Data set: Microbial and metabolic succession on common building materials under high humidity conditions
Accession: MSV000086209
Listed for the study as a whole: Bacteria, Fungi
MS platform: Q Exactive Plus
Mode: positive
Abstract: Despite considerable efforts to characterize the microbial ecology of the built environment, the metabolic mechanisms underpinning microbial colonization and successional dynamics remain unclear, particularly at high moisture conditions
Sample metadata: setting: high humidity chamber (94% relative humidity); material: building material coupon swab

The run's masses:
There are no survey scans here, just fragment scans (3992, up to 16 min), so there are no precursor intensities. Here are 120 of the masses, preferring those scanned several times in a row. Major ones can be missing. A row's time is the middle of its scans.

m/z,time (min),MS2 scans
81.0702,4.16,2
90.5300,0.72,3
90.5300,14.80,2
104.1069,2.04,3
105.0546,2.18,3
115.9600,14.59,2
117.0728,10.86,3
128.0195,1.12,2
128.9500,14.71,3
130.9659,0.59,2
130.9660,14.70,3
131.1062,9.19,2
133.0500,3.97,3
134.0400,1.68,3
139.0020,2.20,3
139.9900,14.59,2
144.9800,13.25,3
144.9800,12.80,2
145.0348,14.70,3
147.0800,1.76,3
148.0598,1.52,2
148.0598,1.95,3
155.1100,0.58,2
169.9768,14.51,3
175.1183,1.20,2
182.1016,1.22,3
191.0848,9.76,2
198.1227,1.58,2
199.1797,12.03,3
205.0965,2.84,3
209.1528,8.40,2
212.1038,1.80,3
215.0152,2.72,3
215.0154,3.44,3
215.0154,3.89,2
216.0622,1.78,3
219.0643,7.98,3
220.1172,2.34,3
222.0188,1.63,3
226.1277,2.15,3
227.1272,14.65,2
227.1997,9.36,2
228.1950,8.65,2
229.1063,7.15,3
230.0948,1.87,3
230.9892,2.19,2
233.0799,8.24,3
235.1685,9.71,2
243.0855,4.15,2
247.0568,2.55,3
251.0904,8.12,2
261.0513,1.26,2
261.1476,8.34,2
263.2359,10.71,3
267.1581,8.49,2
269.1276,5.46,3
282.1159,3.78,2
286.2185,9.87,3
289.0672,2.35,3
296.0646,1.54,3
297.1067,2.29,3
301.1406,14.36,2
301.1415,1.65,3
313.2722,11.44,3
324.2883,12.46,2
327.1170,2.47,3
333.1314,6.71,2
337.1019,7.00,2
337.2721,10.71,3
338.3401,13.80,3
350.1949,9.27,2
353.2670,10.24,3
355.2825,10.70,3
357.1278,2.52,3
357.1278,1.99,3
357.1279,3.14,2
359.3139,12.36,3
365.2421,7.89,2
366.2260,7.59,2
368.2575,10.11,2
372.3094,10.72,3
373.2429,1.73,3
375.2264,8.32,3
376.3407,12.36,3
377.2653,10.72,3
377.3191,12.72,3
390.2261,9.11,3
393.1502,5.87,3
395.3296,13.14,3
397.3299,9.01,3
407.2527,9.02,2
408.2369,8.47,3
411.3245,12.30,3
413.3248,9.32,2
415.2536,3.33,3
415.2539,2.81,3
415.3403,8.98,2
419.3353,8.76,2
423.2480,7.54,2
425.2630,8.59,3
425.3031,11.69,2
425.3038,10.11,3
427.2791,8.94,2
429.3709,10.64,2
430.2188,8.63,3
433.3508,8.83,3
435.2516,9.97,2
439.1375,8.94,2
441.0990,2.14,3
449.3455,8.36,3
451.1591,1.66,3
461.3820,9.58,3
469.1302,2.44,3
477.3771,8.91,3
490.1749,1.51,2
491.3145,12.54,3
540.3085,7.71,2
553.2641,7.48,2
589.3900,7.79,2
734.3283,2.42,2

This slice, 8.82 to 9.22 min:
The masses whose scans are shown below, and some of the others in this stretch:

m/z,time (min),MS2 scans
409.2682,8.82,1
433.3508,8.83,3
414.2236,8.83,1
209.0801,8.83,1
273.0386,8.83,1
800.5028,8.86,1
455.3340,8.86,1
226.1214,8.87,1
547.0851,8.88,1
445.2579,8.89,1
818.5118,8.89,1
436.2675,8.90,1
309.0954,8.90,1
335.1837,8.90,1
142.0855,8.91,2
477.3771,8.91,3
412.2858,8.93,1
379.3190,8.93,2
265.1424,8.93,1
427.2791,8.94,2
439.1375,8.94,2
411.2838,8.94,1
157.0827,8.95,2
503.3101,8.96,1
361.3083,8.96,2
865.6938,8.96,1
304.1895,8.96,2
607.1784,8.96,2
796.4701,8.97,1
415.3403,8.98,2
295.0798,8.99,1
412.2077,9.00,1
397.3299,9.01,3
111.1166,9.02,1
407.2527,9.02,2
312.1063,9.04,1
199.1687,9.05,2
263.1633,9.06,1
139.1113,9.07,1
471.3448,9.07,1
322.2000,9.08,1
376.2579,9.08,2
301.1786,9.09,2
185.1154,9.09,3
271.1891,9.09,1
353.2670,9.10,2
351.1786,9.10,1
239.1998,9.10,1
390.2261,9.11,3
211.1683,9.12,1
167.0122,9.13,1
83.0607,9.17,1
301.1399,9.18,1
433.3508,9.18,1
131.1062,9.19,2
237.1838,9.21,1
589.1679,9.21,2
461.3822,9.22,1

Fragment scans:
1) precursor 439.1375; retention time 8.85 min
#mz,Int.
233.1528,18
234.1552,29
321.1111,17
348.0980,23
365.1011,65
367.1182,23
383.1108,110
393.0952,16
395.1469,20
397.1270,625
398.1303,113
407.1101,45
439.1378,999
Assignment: Composition C24H23O8+; not identified further. Estimated probability 1.00.

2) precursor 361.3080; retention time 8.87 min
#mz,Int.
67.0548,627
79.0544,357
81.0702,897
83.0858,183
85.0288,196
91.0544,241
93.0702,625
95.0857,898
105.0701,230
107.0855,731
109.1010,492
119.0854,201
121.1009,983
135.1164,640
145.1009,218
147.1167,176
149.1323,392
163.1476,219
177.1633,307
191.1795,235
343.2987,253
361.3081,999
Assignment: Composition C24H41O2+; not identified further. Estimated probability 1.00. Class: Fatty Acyls.

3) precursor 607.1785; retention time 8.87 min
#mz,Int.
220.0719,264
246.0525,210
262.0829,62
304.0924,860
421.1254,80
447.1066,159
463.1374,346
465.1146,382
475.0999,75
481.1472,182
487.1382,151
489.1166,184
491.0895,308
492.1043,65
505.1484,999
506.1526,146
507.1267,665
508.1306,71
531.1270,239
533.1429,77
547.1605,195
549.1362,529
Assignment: Composition C32H31O12+; not identified further. Estimated probability 0.98.

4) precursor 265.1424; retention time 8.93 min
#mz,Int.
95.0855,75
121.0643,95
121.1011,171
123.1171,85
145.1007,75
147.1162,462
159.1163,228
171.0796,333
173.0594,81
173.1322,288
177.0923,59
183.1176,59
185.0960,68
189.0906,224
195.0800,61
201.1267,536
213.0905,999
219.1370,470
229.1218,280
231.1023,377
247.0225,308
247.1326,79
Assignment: Composition C15H21O4+; not identified further. Estimated probability 1.00. Class: Prenol lipids.

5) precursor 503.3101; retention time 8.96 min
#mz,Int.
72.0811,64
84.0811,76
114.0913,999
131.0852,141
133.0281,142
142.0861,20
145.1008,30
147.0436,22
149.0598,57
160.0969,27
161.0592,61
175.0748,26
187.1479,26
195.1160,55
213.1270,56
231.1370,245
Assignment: Ion formula probably C28H43N2O6+. Estimated probability 0.59.

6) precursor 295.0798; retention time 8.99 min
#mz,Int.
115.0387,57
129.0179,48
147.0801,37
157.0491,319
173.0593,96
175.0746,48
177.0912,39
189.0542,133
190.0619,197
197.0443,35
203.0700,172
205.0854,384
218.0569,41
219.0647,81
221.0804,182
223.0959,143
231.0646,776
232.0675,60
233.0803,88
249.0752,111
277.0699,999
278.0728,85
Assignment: C14H15O7+; most likely C14H14O7 as [M+H]+. No structure assigned. Estimated probability 0.87.

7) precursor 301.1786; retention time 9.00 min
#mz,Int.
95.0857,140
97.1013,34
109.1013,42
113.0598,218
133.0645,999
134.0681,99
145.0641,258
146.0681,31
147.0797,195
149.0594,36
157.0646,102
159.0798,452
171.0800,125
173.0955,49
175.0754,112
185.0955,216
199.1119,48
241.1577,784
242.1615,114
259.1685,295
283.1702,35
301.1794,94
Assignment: Composition C19H25O3+; not identified further. Estimated probability 1.00.

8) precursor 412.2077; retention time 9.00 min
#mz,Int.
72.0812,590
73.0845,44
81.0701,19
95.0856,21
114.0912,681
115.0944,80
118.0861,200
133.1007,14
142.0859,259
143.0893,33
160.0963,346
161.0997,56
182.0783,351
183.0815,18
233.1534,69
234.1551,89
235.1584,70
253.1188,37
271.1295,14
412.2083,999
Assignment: Ion formula probably C22H31NNaO5+. Another ion of the same compound would help confirm this. Estimated probability 0.83.

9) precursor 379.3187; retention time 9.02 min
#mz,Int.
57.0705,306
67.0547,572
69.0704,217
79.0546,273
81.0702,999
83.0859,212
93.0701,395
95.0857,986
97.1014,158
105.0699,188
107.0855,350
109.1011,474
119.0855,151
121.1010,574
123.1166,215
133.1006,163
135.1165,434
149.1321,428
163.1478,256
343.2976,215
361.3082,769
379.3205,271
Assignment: Composition C24H43O3+; not identified further. Estimated probability 0.98.

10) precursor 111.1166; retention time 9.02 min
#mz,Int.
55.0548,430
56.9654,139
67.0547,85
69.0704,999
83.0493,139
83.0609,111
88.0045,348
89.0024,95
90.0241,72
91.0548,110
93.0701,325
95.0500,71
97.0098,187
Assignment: Composition C8H15+; not identified further. Estimated probability 1.00.

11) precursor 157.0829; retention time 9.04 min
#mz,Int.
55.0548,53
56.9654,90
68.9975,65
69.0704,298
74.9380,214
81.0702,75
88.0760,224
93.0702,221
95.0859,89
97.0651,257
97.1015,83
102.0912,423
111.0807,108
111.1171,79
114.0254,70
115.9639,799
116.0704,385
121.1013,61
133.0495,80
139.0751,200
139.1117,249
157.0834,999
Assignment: Composition C6H14NaO3+; not identified further. Another ion of the same compound would help confirm this. Some main peaks are unassigned, so the spectrum may be mixed.

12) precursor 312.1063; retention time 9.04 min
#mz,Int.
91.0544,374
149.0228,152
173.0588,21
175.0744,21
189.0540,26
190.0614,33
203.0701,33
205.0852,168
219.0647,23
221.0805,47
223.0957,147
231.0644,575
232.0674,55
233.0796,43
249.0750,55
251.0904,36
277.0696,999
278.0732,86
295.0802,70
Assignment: Comes out with scan 6, and together they fit one molecule, C14H14O7, as [M+H]+ there and [M+NH4]+ here. So this ion is probably C14H18NO7+.

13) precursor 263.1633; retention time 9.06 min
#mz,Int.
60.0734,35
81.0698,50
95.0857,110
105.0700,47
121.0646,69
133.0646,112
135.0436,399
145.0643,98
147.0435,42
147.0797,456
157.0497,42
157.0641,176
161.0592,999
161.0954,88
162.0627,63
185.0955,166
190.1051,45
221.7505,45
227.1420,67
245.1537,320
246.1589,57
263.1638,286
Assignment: Composition C16H23O3+; not identified further. Estimated probability 1.00.

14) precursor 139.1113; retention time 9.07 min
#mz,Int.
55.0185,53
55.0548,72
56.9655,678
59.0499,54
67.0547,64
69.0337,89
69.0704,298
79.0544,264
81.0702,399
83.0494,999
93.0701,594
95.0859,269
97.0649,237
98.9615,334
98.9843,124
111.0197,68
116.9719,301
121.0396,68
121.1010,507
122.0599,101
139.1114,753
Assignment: Composition C9H15O+; not identified further. Estimated probability 1.00.

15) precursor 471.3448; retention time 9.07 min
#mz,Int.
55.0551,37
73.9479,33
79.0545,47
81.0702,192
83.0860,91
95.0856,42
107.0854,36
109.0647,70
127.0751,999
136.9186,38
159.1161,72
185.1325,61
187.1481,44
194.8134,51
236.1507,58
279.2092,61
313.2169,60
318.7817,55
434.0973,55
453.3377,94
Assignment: Composition C30H47O4+; not identified further. Estimated probability 0.99.

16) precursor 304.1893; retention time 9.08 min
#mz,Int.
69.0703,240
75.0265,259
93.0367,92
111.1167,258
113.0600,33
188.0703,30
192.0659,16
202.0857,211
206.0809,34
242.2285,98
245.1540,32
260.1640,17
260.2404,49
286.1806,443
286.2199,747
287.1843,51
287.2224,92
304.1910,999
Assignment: Mass differences fit H2O to 286.1806. Ion formula probably C18H26NO3+. Another ion of the same compound would help confirm this.

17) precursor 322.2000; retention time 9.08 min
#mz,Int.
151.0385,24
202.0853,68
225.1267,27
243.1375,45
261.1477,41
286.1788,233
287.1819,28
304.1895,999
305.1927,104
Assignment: C18H28NO4+; most likely C18H27NO4 as [M+H]+. No structure assigned. Estimated probability 0.89.

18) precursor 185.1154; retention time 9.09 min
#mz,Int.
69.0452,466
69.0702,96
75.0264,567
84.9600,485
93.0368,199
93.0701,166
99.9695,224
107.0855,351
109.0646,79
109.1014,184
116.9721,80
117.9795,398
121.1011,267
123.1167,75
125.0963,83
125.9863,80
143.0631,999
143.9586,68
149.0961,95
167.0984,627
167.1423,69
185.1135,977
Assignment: Mass differences fit CH2O2 + H2O to 121.1011. Small ions: 123.1167 C9H15+, 121.1011 C9H13+, 109.0646 C7H9O+, 107.0855 C8H11+.

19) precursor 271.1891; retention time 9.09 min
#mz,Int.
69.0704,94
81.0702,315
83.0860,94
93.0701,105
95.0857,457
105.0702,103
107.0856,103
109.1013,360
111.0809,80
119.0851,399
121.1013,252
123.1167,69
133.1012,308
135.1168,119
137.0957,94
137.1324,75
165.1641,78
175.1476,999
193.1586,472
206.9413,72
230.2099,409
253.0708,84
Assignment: C15H27O4+; most likely C15H26O4 as [M+H]+. No structure assigned. Estimated probability 0.83.

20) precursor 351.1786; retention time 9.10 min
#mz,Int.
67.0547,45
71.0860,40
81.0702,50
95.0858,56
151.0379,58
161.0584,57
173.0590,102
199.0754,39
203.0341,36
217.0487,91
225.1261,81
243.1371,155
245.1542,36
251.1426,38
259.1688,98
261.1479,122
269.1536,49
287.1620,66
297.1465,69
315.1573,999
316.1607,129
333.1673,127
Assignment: C19H27O6+; most likely C19H26O6 as [M+H]+. No structure assigned.

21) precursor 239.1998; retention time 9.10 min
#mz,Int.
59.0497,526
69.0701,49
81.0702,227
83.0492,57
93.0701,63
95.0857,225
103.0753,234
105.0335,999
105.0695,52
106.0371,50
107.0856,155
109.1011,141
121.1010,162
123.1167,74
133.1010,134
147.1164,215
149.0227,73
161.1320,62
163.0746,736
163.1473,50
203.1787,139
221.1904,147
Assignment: Mass differences fit H2O to 221.1904, 2 H2O to 203.1787. C15H27O2+; most likely C15H26O2 as [M+H]+. No structure assigned.

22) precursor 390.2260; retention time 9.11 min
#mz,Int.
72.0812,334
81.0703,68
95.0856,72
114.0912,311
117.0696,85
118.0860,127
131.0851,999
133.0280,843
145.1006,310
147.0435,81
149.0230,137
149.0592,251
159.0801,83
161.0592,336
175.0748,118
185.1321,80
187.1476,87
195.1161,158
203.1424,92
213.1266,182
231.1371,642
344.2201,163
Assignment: Composition C22H32NO5+; not identified further. Estimated probability 1.00.

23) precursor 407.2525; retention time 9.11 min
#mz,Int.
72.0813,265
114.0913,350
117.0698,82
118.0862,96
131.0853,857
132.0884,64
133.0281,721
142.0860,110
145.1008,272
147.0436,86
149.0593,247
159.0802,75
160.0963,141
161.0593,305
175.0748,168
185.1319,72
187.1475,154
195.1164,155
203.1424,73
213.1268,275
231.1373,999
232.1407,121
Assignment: Composition C22H35N2O5+; not identified further. Estimated probability 0.98.

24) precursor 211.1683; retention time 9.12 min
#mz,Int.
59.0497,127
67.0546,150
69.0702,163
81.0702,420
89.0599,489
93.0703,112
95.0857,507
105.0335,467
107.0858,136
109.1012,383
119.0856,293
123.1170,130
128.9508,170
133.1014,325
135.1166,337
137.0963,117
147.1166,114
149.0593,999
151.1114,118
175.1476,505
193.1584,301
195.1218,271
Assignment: Mass differences fit H2O to 193.1584, 2 H2O to 175.1476. Composition C13H23O2+; not identified further. This scan alone may not settle the call. Estimated probability 0.97.

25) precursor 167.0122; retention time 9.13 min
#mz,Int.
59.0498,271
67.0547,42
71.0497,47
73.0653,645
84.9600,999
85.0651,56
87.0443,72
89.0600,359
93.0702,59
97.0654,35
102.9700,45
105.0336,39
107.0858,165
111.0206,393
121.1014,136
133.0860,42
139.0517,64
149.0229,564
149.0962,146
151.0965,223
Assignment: Small ions: 87.0443 C4H7O2+.

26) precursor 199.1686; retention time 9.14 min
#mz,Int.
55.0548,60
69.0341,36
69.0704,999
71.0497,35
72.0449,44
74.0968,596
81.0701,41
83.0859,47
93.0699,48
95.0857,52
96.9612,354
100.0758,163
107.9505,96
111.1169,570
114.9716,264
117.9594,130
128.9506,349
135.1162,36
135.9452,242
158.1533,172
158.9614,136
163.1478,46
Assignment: Composition C12H23O2+; not identified further. This scan alone may not settle the call. Some main peaks are unassigned, so the spectrum may be mixed.

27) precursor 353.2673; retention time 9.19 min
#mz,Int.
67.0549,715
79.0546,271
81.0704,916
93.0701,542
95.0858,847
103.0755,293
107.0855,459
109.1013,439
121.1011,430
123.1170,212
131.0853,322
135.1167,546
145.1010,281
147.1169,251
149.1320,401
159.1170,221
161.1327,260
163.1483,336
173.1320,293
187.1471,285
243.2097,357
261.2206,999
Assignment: [M+H]+ of MG 18:3, C21H36O4. Estimated probability 0.93.

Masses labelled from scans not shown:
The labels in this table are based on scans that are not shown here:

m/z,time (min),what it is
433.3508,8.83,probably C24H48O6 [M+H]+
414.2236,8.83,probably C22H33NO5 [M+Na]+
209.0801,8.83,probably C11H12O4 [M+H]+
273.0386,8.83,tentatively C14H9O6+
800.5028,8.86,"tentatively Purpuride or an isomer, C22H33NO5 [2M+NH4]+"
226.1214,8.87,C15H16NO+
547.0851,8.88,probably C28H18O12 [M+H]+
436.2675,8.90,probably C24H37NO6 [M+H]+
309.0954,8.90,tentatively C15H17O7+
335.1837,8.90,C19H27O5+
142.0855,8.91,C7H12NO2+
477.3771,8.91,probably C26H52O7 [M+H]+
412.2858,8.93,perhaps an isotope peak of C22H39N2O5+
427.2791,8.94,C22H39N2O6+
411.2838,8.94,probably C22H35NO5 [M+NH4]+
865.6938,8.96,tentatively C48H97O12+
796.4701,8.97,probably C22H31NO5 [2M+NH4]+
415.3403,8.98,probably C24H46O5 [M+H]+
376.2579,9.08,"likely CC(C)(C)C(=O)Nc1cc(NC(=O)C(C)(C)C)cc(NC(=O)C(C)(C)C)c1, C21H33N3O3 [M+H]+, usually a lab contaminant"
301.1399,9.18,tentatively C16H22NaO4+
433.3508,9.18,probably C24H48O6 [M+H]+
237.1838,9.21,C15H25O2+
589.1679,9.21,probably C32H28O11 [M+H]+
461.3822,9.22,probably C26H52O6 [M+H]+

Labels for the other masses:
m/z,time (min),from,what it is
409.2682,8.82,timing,probably [M+NH4]+ of the molecule that gives 800.5028 (tentatively Purpuride or an isomer)
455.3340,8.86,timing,probably [M+Na]+ of the molecule that gives 433.3508 (C24H48O6)
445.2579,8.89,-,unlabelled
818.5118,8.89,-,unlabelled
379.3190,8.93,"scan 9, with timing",probably [M+H-2H2O]+ of the molecule that gives 415.3403 (C24H46O5)
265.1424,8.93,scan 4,C15H21O4+
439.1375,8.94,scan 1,C24H23O8+
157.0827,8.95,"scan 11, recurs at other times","probably C6H14NaO3+ (the spectrum may be mixed) (perhaps background, or a peak's tail)"
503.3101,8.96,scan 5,tentatively C28H43N2O6+
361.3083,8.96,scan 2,C24H41O2+
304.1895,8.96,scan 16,tentatively C18H26NO3+
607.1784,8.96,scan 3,C32H31O12+
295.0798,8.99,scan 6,probably C14H14O7 [M+H]+
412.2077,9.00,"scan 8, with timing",probably [M+Na]+ of the molecule that gives 796.4701 (C22H31NO5)
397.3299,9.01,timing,probably [M+H-H2O]+ of the molecule that gives 415.3403 (C24H46O5)
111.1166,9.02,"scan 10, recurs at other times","C8H15+ (perhaps background, or a peak's tail)"
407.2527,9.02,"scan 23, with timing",probably [M+NH4]+ of the molecule that gives 796.4701 (C22H31NO5)
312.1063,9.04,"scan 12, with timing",probably [M+NH4]+ of the molecule that gives 295.0798 (C14H14O7)
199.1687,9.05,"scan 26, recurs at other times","probably C12H23O2+ (the spectrum may be mixed) (perhaps background, or a peak's tail)"
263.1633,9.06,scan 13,C16H23O3+
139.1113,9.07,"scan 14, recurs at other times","C9H15O+ (perhaps background, or a peak's tail)"
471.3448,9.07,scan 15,C30H47O4+
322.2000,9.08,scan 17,probably C18H27NO4 [M+H]+
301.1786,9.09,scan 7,C19H25O3+
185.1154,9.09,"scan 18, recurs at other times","unlabelled (perhaps background, or a peak's tail)"
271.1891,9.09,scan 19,probably C15H26O4 [M+H]+
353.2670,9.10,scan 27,"MG 18:3, C21H36O4 [M+H]+"
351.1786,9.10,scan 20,probably C19H26O6 [M+H]+
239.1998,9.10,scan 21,probably C15H26O2 [M+H]+
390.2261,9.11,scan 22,C22H32NO5+
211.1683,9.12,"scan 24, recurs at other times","probably C13H23O2+ (perhaps background, or a peak's tail)"
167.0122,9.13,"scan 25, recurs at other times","unlabelled (perhaps background, or a peak's tail)"
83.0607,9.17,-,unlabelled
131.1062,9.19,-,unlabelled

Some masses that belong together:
- At 8.83 min, 2 masses probably come from one molecule, C24H48O6: 433.3508 [M+H]+ and 455.3340 [M+Na]+.
- At 8.86 min, 2 masses probably come from one molecule, tentatively Purpuride or an isomer (C22H33NO5): 800.5028 [2M+NH4]+ and 409.2682 [M+NH4]+.
- At 8.97 min, 3 masses probably come from one molecule, C22H31NO5: 796.4701 [2M+NH4]+, 412.2077 [M+Na]+ and 407.2527 [M+NH4]+.
- At 8.98 min, 3 masses probably come from one molecule, C24H46O5: 415.3403 [M+H]+, 397.3299 [M+H-H2O]+ and 379.3190 [M+H-2H2O]+.
- At 8.99 min, 2 masses probably come from one molecule, C14H14O7: 295.0798 [M+H]+ and 312.1063 [M+NH4]+.